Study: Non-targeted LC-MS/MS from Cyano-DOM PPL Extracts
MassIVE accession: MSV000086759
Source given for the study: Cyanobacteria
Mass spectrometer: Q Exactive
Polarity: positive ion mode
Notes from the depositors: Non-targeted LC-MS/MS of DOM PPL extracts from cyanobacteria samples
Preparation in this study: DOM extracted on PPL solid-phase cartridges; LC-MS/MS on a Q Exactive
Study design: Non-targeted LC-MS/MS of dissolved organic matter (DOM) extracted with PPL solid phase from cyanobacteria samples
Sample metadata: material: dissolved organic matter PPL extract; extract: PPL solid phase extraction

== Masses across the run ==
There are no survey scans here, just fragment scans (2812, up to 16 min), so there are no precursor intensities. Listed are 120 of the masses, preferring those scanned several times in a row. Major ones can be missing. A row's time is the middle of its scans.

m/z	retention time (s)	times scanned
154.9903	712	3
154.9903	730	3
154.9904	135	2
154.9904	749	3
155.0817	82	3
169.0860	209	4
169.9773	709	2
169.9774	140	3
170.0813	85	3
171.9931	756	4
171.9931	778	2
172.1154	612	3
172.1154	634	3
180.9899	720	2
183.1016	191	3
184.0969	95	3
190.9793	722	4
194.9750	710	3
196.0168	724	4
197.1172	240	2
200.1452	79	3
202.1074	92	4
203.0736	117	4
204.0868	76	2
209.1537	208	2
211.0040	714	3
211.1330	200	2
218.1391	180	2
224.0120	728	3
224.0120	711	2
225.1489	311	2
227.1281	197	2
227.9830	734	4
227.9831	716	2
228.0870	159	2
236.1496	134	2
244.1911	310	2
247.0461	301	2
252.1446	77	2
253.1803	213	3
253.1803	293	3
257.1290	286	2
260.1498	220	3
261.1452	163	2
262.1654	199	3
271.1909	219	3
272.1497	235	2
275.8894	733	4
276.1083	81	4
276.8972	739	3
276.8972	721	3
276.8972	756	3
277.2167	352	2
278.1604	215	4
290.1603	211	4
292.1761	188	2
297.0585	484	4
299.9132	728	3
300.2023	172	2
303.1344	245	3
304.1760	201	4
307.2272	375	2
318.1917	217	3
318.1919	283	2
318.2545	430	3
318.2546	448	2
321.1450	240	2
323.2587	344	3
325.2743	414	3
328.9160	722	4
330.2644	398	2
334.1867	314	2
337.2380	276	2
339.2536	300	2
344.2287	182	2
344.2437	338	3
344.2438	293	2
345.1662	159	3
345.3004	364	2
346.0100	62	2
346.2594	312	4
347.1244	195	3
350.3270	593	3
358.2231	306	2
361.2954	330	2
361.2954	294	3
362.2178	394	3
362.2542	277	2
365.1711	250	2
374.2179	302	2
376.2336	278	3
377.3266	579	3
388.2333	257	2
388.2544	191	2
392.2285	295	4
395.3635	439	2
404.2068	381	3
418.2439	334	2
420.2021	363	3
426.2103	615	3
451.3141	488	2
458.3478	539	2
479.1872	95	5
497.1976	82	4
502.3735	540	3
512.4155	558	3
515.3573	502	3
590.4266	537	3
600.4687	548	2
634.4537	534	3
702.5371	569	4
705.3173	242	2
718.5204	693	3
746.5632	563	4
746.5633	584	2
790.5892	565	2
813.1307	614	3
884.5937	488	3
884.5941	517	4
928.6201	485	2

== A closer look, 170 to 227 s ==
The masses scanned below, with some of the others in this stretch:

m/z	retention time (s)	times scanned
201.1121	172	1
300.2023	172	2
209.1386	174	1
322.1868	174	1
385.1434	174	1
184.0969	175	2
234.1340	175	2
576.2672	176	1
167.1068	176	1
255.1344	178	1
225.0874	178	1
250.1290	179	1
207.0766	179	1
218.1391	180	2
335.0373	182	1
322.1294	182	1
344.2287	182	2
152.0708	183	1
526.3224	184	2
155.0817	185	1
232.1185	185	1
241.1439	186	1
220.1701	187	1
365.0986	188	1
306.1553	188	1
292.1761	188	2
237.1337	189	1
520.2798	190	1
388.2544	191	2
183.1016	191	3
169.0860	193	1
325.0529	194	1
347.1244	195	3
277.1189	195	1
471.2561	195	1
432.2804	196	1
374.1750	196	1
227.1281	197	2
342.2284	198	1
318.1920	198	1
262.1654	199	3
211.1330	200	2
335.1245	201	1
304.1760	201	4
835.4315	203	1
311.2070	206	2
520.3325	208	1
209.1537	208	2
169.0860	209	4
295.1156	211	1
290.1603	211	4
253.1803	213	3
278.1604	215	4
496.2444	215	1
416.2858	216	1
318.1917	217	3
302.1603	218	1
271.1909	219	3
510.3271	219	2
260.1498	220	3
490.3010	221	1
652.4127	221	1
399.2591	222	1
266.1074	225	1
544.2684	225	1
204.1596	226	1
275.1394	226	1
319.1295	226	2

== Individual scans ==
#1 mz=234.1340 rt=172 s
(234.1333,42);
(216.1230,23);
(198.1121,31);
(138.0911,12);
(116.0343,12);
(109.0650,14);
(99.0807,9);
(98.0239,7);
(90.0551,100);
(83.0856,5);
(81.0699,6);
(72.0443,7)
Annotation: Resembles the [M+H]+ spectrum of pantothenic acid (CC(C)(CO)C(O)C(=O)NCCC(=O)O, m/z 220.1179); the precursor differs by +CH2. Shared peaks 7, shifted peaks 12. Ion C10H20NO5+, neutral C10H19NO5. The scaffold is a hypothesis.
Annotated peaks: m/z 234.1333 precursor | m/z 216.1230 C10H18NO4+ loss of H2O | m/z 198.1121 C10H16NO3+ loss of 2 H2O | m/z 138.0911 C8H12NO+ | m/z 116.0343 C4H6NO3+ loss of C6H14O2 | m/z 109.0650 C7H9O+ | m/z 99.0807 C6H11O+ loss of C4H9NO4 | m/z 98.0239 C4H4NO2+ | m/z 90.0551 C3H8NO2+ loss of C7H12O3 | m/z 83.0856 C6H11+ loss of C4H9NO5 | m/z 81.0699 C6H9+ loss of C4H11NO5 | m/z 72.0443 C3H6NO+ loss of C7H14O4

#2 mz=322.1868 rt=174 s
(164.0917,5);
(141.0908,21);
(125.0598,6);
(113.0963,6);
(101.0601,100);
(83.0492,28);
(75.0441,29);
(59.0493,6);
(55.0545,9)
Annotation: Ion C14H28NO7+, likely [M+NH4]+ of C14H24O7; structure open. Confidence 0.97.
Annotated peaks: m/z 164.0917 C6H14NO4+ loss of C8H14O3 | m/z 141.0908 C8H13O2+ loss of C6H15NO5 | m/z 125.0598 C7H9O2+ | m/z 113.0963 C7H13O+ | m/z 101.0601 C5H9O2+ | m/z 83.0492 C5H7O+ | m/z 75.0441 C3H7O2+ | m/z 59.0493 C3H7O+ | m/z 55.0545 C4H7+

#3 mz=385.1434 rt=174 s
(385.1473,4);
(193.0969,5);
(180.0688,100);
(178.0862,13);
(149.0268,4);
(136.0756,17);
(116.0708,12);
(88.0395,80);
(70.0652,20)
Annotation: Ion C17H25N2O6S+, likely [M+H]+ of C17H24N2O6S; structure open. Confidence 0.97. Likely class: Carboxylic acids and derivatives.
Annotated peaks: m/z 385.1473 precursor | m/z 193.0969 C10H13N2O2+ loss of C7H12O4S | m/z 180.0688 C6H14NO3S+ | m/z 178.0862 C10H12NO2+ | m/z 149.0268 C5H9O3S+ | m/z 136.0756 C8H10NO+ | m/z 116.0708 C5H10NO2+ | m/z 88.0395 C3H6NO2+ | m/z 70.0652 C4H8N+
Structure candidates for C17H24N2O6S [M+H]+, most likely first: 0.10 CC(=O)NC(Cc1ccc(O)cc1)C(=O)N(C)C(CC[S+](C)[O-])C(=O)O (in silico) | 0.90 not listed

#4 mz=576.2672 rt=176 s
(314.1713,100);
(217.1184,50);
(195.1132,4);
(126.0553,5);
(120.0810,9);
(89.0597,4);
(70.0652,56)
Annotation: Tentative composition C27H38N5O9+. Confidence 0.51.
Annotated peaks: m/z 314.1713 C14H24N3O5+ | m/z 217.1184 C9H17N2O4+ | m/z 195.1132 C10H15N2O2+ | m/z 126.0553 C6H8NO2+ | m/z 120.0810 C8H10N+ | m/z 89.0597 C4H9O2+ | m/z 70.0652 C4H8N+

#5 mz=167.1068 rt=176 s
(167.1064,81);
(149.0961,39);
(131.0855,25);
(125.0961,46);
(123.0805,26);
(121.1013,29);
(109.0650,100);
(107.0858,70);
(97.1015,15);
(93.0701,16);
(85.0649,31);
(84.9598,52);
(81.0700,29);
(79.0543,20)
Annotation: Ion formula C10H15O2+; adduct and structure open. Confidence 1.00.
Annotated peaks: m/z 167.1064 precursor | m/z 149.0961 C10H13O+ loss of H2O | m/z 131.0855 C10H11+ loss of 2 H2O | m/z 125.0961 C8H13O+ loss of C2H2O | m/z 123.0805 C8H11O+ loss of C2H4O | m/z 121.1013 C9H13+ loss of CH2O2 | m/z 109.0650 C7H9O+ loss of C3H6O | m/z 107.0858 C8H11+ loss of C2H4O2 | m/z 97.1015 C7H13+ loss of C3H2O2 | m/z 93.0701 C7H9+ loss of C3H6O2 | m/z 85.0649 C5H9O+ loss of C5H6O | m/z 81.0700 C6H9+ loss of C4H6O2 | m/z 79.0543 C6H7+ loss of C4H8O2

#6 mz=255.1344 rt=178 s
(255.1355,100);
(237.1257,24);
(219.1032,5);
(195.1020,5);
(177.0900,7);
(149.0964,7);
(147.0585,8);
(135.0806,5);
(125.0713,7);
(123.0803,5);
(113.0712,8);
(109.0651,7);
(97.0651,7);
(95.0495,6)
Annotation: Ion formula C12H19N2O4+; adduct and structure open. A better scan would help confirm this. Confidence 0.95.
Annotated peaks: m/z 255.1355 precursor | m/z 195.1020 C11H15O3+ loss of CH4N2O | m/z 149.0964 C10H13O+ loss of C2H6N2O3 | m/z 135.0806 C9H11O+ loss of C3H8N2O3 | m/z 125.0713 C6H9N2O+ loss of C6H10O3 | m/z 123.0803 C8H11O+ loss of C4H8N2O3 | m/z 113.0712 C5H9N2O+ loss of C7H10O3 | m/z 109.0651 C7H9O+ loss of C5H10N2O3 | m/z 97.0651 C6H9O+ loss of C6H10N2O3 | m/z 95.0495 C6H7O+ loss of C6H12N2O3

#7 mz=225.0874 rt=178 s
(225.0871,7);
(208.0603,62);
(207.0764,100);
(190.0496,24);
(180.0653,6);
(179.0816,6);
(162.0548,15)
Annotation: Ion formula C10H13N2O4+; adduct and structure open. Confidence 1.00.
Annotated peaks: m/z 225.0871 precursor | m/z 208.0603 C10H10NO4+ loss of NH3 | m/z 207.0764 C10H11N2O3+ loss of H2O | m/z 190.0496 C10H8NO3+ loss of H2O + NH3 | m/z 180.0653 C9H10NO3+ loss of CH3NO | m/z 179.0816 C9H11N2O2+ loss of CH2O2 | m/z 162.0548 C9H8NO2+ loss of CH5NO2

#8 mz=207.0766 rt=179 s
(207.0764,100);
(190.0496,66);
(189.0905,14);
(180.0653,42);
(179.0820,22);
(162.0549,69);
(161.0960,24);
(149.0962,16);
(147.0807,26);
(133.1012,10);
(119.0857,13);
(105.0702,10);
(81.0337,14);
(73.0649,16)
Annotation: Ion formula C10H11N2O3+; adduct and structure open. Confidence 0.99.
Annotated peaks: m/z 207.0764 precursor | m/z 190.0496 C10H8NO3+ loss of NH3 | m/z 180.0653 C9H10NO3+ loss of HCN | m/z 179.0820 C9H11N2O2+ loss of CO | m/z 162.0549 C9H8NO2+ loss of CH3NO | m/z 119.0857 C9H11+ loss of CN2O3 | m/z 105.0702 C8H9+ loss of C2H2N2O3 | m/z 81.0337 C5H5O+ loss of C5H6N2O2

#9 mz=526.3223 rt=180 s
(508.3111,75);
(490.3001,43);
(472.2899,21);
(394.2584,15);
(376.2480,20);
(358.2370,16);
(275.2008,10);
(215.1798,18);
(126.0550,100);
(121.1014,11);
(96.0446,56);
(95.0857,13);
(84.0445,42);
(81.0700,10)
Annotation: Tentative composition C24H48NO11+. Confidence 0.65.
Annotated peaks: m/z 508.3111 C24H46NO10+ loss of H2O | m/z 490.3001 C24H44NO9+ loss of 2 H2O | m/z 472.2899 C24H42NO8+ loss of 3 H2O | m/z 394.2584 C22H36NO5+ | m/z 376.2480 C22H34NO4+ | m/z 275.2008 C18H27O2+ | m/z 215.1798 C16H23+ | m/z 126.0550 C6H8NO2+ | m/z 121.1014 C9H13+ | m/z 96.0446 C5H6NO+ | m/z 95.0857 C7H11+ | m/z 84.0445 C4H6NO+ | m/z 81.0700 C6H9+

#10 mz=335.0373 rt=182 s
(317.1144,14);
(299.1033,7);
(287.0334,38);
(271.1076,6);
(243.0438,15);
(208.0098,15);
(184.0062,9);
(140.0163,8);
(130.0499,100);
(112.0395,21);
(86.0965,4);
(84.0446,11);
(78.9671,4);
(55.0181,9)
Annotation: Ion C11H15N2O6S2+, likely [M+H]+ of C11H14N2O6S2; structure open. Confidence 0.76.
Annotated peaks: m/z 287.0334 C10H11N2O6S+ loss of CH4S | m/z 243.0438 C9H11N2O4S+ loss of C2H4O2S | m/z 208.0098 C6H10NO3S2+ loss of C5H5NO3 | m/z 184.0062 C7H6NO3S+ loss of C4H9NO3S | m/z 140.0163 C6H6NOS+ loss of C5H9NO5S | m/z 130.0499 C5H8NO3+ | m/z 112.0395 C5H6NO2+ | m/z 86.0965 C5H12N+ | m/z 84.0446 C4H6NO+ | m/z 78.9671 CH3S2+ | m/z 55.0181 C3H3O+

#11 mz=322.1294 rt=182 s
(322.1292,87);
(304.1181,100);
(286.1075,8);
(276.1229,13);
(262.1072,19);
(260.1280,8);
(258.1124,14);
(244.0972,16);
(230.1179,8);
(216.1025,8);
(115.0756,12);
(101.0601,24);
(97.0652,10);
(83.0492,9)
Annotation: Ion C16H20NO6+, likely [M+H]+ of C16H19NO6; structure open. Confidence 0.80.
Annotated peaks: m/z 322.1292 precursor | m/z 304.1181 C16H18NO5+ loss of H2O | m/z 286.1075 C16H16NO4+ loss of 2 H2O | m/z 276.1229 C15H18NO4+ loss of CH2O2 | m/z 262.1072 C14H16NO4+ loss of C2H4O2 | m/z 260.1280 C15H18NO3+ loss of CH2O3 | m/z 258.1124 C15H16NO3+ loss of CH2O2 + H2O | m/z 244.0972 C14H14NO3+ loss of C2H6O3 | m/z 230.1179 C14H16NO2+ loss of C2H4O4 | m/z 216.1025 C13H14NO2+ loss of C3H6O4 | m/z 115.0756 C6H11O2+ | m/z 101.0601 C5H9O2+ | m/z 97.0652 C6H9O+ | m/z 83.0492 C5H7O+

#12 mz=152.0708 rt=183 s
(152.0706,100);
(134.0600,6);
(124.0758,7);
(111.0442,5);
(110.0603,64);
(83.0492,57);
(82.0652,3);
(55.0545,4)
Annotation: Ion formula C8H10NO2+; adduct and structure open. Confidence 1.00.
Annotated peaks: m/z 152.0706 precursor | m/z 134.0600 C8H8NO+ loss of H2O | m/z 124.0758 C7H10NO+ loss of CO | m/z 111.0442 C6H7O2+ loss of C2H3N | m/z 110.0603 C6H8NO+ loss of C2H2O | m/z 83.0492 C5H7O+ loss of C3H3NO | m/z 82.0652 C5H8N+ loss of C3H2O2 | m/z 55.0545 C4H7+ loss of C4H3NO2

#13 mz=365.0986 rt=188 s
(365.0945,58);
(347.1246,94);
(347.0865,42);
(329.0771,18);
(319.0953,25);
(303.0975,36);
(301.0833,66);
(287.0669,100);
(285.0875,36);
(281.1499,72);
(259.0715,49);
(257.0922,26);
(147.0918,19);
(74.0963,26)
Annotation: Tentative composition C16H17N2O8+. Confidence 0.85.
Annotated peaks: m/z 365.0945 precursor | m/z 347.0865 C16H15N2O7+ loss of H2O | m/z 329.0771 C16H13N2O6+ loss of 2 H2O | m/z 303.0975 C15H15N2O5+ loss of CH2O3 | m/z 301.0833 C15H13N2O5+ loss of CH2O2 + H2O | m/z 287.0669 C14H11N2O5+ loss of C2H6O3 | m/z 285.0875 C15H13N2O4+ loss of CH4O4 | m/z 259.0715 C13H11N2O4+ loss of C3H6O4 | m/z 257.0922 C14H13N2O3+ loss of C2H4O5 | m/z 147.0918 C9H11N2+

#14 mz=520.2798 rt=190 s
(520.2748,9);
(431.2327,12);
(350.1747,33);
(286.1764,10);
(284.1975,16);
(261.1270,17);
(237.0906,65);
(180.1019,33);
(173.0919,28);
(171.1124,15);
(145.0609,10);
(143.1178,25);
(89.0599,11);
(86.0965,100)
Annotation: Ion C22H42N5O7S+, likely [M+H]+ of C22H41N5O7S; structure open. Confidence 0.88. Likely class: Polypeptides.
Annotated peaks: m/z 520.2748 precursor | m/z 431.2327 C19H35N4O5S+ loss of C3H7NO2 | m/z 350.1747 C14H28N3O5S+ loss of C8H14N2O2 | m/z 286.1764 C13H24N3O4+ | m/z 284.1975 C14H26N3O3+ | m/z 180.1019 C10H14NO2+ | m/z 173.0919 C7H13N2O3+ | m/z 171.1124 C8H15N2O2+ | m/z 145.0609 C5H9N2O3+ | m/z 143.1178 C7H15N2O+ | m/z 89.0599 C4H9O2+ | m/z 86.0965 C5H12N+

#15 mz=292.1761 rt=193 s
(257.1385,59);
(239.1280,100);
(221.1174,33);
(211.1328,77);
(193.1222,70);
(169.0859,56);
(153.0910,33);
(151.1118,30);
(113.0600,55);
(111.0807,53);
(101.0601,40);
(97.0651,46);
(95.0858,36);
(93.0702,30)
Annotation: Ion C13H26NO6+, likely [M+NH4]+ of C13H22O6; structure open. Confidence 0.85.
Annotated peaks: m/z 257.1385 C13H21O5+ loss of H2O + NH3 | m/z 239.1280 C13H19O4+ loss of 2 H2O + NH3 | m/z 221.1174 C13H17O3+ | m/z 211.1328 C12H19O3+ | m/z 193.1222 C12H17O2+ | m/z 153.0910 C9H13O2+ | m/z 151.1118 C10H15O+ | m/z 113.0600 C6H9O2+ loss of C7H17NO4 | m/z 111.0807 C7H11O+ loss of C6H15NO5 | m/z 101.0601 C5H9O2+ loss of C8H17NO4 | m/z 97.0651 C6H9O+ loss of C7H17NO5 | m/z 95.0858 C7H11+ loss of C6H15NO6 | m/z 93.0702 C7H9+

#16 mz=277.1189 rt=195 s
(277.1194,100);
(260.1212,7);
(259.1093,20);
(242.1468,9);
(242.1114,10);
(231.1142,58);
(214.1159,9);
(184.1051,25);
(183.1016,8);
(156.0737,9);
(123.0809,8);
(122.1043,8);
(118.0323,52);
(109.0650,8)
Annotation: Ion C14H17N2O4+, likely [M+H]+ of C14H16N2O4; structure open.

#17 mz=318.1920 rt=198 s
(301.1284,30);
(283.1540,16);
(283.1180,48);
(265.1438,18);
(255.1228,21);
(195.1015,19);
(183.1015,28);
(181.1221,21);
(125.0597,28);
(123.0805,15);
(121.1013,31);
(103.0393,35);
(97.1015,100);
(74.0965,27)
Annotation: Tentative composition C15H28NO6+. Confidence 0.89.
Annotated peaks: m/z 283.1540 C15H23O5+ loss of H2O + NH3 | m/z 265.1438 C15H21O4+ loss of 2 H2O + NH3 | m/z 255.1228 C13H19O5+ | m/z 183.1015 C10H15O3+ loss of C5H13NO3 | m/z 181.1221 C11H17O2+ loss of C4H11NO4 | m/z 125.0597 C7H9O2+ loss of C8H19NO4 | m/z 123.0805 C8H11O+ loss of C7H17NO5 | m/z 121.1013 C9H13+ loss of C6H15NO6 | m/z 103.0393 C4H7O3+ | m/z 97.1015 C7H13+

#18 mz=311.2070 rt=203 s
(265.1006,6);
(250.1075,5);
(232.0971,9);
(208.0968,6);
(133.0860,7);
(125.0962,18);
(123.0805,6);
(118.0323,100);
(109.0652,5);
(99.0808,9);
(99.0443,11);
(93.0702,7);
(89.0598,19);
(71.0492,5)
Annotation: Ion formula C14H31O7+; adduct and structure open. A better scan would help confirm this.

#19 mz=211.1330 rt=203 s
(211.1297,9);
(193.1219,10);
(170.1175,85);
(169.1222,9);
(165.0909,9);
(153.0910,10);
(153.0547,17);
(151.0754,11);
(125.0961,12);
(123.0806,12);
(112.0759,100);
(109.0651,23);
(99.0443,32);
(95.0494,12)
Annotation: Ion formula C12H19O3+; adduct and structure open. A better scan would help confirm this. Some main peaks are unassigned, so the spectrum may be mixed.

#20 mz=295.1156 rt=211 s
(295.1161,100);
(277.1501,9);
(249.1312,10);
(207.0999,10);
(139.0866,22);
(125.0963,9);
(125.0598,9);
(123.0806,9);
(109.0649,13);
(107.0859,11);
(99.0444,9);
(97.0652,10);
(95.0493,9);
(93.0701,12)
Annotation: Tentative composition C13H20NaO6+. Confidence 0.77.
Annotated peaks: m/z 295.1161 precursor | m/z 207.0999 C10H16NaO3+ loss of C3H4O3 | m/z 125.0963 C8H13O+ loss of C5H7NaO5 | m/z 125.0598 C7H9O2+ loss of C6H11NaO4 | m/z 123.0806 C8H11O+ loss of C5H9NaO5 | m/z 109.0649 C7H9O+ loss of C6H11NaO5 | m/z 107.0859 C8H11+ loss of C5H9NaO6 | m/z 99.0444 C5H7O2+ loss of C8H13NaO4 | m/z 97.0652 C6H9O+ loss of C7H11NaO5 | m/z 95.0493 C6H7O+ | m/z 93.0701 C7H9+

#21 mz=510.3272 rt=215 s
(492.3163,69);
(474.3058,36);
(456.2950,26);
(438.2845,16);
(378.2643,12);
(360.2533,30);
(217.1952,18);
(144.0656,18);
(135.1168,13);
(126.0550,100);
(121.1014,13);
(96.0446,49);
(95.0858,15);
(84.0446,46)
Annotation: Ion C24H48NO10+, likely [M+H]+ of C24H47NO10; structure open. Confidence 0.79.
Annotated peaks: m/z 492.3163 C24H46NO9+ loss of H2O | m/z 474.3058 C24H44NO8+ loss of 2 H2O | m/z 456.2950 C24H42NO7+ loss of 3 H2O | m/z 438.2845 C24H40NO6+ | m/z 378.2643 C22H36NO4+ | m/z 360.2533 C22H34NO3+ | m/z 217.1952 C16H25+ | m/z 144.0656 C6H10NO3+ | m/z 135.1168 C10H15+ | m/z 126.0550 C6H8NO2+ | m/z 121.1014 C9H13+ | m/z 96.0446 C5H6NO+ | m/z 95.0858 C7H11+ | m/z 84.0446 C4H6NO+

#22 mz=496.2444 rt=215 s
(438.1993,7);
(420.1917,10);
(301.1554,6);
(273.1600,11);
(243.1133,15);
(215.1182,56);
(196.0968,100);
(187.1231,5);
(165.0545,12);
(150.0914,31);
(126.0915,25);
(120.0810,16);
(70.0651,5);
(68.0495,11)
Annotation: Tentative composition C27H34N3O6+. Confidence 0.64.
Annotated peaks: m/z 420.1917 C24H26N3O4+ loss of C3H8O2 | m/z 301.1554 C17H21N2O3+ loss of C10H13NO3 | m/z 273.1600 C16H21N2O2+ | m/z 243.1133 C14H15N2O2+ | m/z 215.1182 C13H15N2O+ | m/z 196.0968 C10H14NO3+ | m/z 187.1231 C12H15N2+ | m/z 165.0545 C9H9O3+ | m/z 150.0914 C9H12NO+ | m/z 126.0915 C7H12NO+ | m/z 120.0810 C8H10N+ | m/z 70.0651 C4H8N+ | m/z 68.0495 C4H6N+

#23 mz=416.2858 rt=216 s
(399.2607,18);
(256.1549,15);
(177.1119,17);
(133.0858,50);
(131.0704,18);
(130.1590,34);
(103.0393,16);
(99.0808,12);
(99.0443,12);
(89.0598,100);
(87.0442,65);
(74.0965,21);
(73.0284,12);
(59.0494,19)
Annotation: Tentative composition C18H42NO9+. Confidence 0.75. Likely class: Organooxygen compounds.
Annotated peaks: m/z 399.2607 C18H39O9+ loss of NH3 | m/z 177.1119 C8H17O4+ | m/z 133.0858 C6H13O3+ | m/z 131.0704 C6H11O3+ | m/z 103.0393 C4H7O3+ | m/z 99.0808 C6H11O+ | m/z 99.0443 C5H7O2+ | m/z 89.0598 C4H9O2+ | m/z 87.0442 C4H7O2+ | m/z 73.0284 C3H5O2+ | m/z 59.0494 C3H7O+

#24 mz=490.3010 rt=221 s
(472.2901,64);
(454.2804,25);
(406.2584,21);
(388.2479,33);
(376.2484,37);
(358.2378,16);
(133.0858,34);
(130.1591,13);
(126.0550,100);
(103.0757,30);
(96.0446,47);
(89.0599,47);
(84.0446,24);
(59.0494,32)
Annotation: Tentative composition C24H44NO9+. The call may need more than this one scan. Confidence 0.54.
Annotated peaks: m/z 472.2901 C24H42NO8+ loss of H2O | m/z 454.2804 C24H40NO7+ loss of 2 H2O | m/z 406.2584 C23H36NO5+ | m/z 388.2479 C23H34NO4+ | m/z 376.2484 C22H34NO4+ | m/z 358.2378 C22H32NO3+ | m/z 133.0858 C6H13O3+ | m/z 103.0757 C5H11O2+ | m/z 89.0599 C4H9O2+ | m/z 59.0494 C3H7O+

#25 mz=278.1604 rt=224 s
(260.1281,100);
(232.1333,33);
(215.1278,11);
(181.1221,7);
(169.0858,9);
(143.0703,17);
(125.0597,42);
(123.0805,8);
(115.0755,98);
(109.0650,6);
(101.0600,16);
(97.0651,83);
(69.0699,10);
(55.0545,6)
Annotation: Ion C12H24NO6+, likely [M+NH4]+ of C12H20O6; structure open. Confidence 0.88.
Annotated peaks: m/z 215.1278 C11H19O4+ loss of CH5NO2 | m/z 181.1221 C11H17O2+ | m/z 169.0858 C9H13O3+ | m/z 143.0703 C7H11O3+ loss of C5H13NO3 | m/z 125.0597 C7H9O2+ | m/z 123.0805 C8H11O+ | m/z 115.0755 C6H11O2+ loss of C6H13NO4 | m/z 109.0650 C7H9O+ | m/z 101.0600 C5H9O2+ loss of C7H15NO4 | m/z 97.0651 C6H9O+ loss of C6H15NO5 | m/z 69.0699 C5H9+ | m/z 55.0545 C4H7+

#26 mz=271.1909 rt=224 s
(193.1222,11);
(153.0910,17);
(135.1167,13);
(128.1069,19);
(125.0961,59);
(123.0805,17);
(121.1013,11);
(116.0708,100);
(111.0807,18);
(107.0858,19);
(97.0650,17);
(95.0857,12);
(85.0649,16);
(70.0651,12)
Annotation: Small ions: 135.1167 C10H15+, 125.0961 C8H13O+, 123.0805 C8H11O+, 121.1013 C9H13+, 111.0807 C7H11O+, 107.0858 C8H11+, 97.0650 C6H9O+, 95.0857 C7H11+, 85.0649 C5H9O+, 70.0651 C4H8N+.

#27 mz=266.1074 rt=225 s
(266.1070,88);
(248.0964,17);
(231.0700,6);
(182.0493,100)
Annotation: [M+H]+ of C11H15N5OS, probably CSc1nc(NCC=C(C)CO)c2[nH]cnc2n1. Confidence 0.80. Likely class: Imidazopyrimidines.
Annotated peaks: m/z 266.1070 precursor | m/z 248.0964 C11H14N5S+ loss of H2O | m/z 231.0700 C11H11N4S+ loss of H2O + NH3 | m/z 182.0493 C6H8N5S+ from *Nc1nc(SC)nc2nc[nH]c12
Structure candidates for C11H15N5OS [M+H]+, most likely first: 0.80 CSc1nc(NCC=C(C)CO)c2[nH]cnc2n1 | 0.20 not listed

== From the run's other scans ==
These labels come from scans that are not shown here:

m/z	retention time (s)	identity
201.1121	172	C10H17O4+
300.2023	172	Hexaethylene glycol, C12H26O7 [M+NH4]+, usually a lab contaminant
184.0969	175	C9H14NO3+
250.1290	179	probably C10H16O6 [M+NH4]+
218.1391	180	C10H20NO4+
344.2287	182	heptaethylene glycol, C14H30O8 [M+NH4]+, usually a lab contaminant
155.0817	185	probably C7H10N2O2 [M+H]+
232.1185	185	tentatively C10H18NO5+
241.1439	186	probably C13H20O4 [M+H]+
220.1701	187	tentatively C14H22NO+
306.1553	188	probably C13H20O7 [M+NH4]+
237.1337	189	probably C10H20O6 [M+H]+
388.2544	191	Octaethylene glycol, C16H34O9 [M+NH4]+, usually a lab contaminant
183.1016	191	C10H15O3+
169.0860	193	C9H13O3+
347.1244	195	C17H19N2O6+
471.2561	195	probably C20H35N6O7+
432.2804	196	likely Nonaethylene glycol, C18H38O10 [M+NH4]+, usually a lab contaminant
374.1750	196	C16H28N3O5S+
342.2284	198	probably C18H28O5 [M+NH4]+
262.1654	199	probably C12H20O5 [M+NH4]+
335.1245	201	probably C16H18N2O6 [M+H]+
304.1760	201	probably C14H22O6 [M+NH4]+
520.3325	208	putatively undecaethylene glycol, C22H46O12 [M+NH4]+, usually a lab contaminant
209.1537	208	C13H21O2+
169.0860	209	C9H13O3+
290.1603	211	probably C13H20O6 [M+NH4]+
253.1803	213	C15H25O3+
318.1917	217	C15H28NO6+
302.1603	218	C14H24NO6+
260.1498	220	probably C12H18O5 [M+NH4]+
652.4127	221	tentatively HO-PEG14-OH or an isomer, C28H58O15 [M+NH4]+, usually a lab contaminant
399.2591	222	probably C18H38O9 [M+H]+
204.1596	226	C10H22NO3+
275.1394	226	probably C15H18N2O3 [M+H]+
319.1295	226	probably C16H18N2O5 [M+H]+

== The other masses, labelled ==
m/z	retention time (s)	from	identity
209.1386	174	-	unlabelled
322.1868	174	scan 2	probably C14H24O7 [M+NH4]+
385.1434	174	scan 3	probably C17H24N2O6S [M+H]+
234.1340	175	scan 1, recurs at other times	probably C10H19NO5 [M+H]+ (perhaps background, or a peak's tail)
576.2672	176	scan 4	tentatively C27H38N5O9+
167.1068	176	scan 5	C10H15O2+
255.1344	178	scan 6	probably C12H19N2O4+
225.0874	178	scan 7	C10H13N2O4+
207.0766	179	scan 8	C10H11N2O3+
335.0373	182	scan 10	probably C11H14N2O6S2 [M+H]+
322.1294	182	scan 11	probably C16H19NO6 [M+H]+
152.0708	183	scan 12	C8H10NO2+
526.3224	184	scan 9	tentatively C24H48NO11+
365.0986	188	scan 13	tentatively C16H17N2O8+
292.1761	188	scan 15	probably C13H22O6 [M+NH4]+
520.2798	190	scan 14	probably C22H41N5O7S [M+H]+
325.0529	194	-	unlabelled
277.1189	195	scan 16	probably C14H16N2O4 [M+H]+
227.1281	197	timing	probably [M+H-H2O]+ of the molecule that gives 262.1654 (C12H20O5)
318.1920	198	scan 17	tentatively C15H28NO6+
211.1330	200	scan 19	probably C12H19O3+ (the spectrum may be mixed)
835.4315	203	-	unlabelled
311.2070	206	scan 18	probably C14H31O7+
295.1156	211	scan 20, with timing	probably [M+Na]+ of the molecule that gives 290.1603 (C13H20O6)
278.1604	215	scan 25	probably C12H20O6 [M+NH4]+
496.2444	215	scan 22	tentatively C27H34N3O6+
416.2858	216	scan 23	tentatively C18H42NO9+, in a PEG-type series, so probably a contaminant
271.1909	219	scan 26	unlabelled
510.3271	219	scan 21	probably C24H47NO10 [M+H]+
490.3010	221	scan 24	tentatively C24H44NO9+
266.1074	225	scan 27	likely CSc1nc(NCC=C(C)CO)c2[nH]cnc2n1, C11H15N5OS [M+H]+
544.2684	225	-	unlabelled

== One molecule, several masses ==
- At 199 s, 2 masses probably come from one molecule, C12H20O5: 262.1654 [M+NH4]+ and 227.1281 [M+H-H2O]+.
- At 211 s, 2 masses probably come from one molecule, C13H20O6: 290.1603 [M+NH4]+ and 295.1156 [M+Na]+.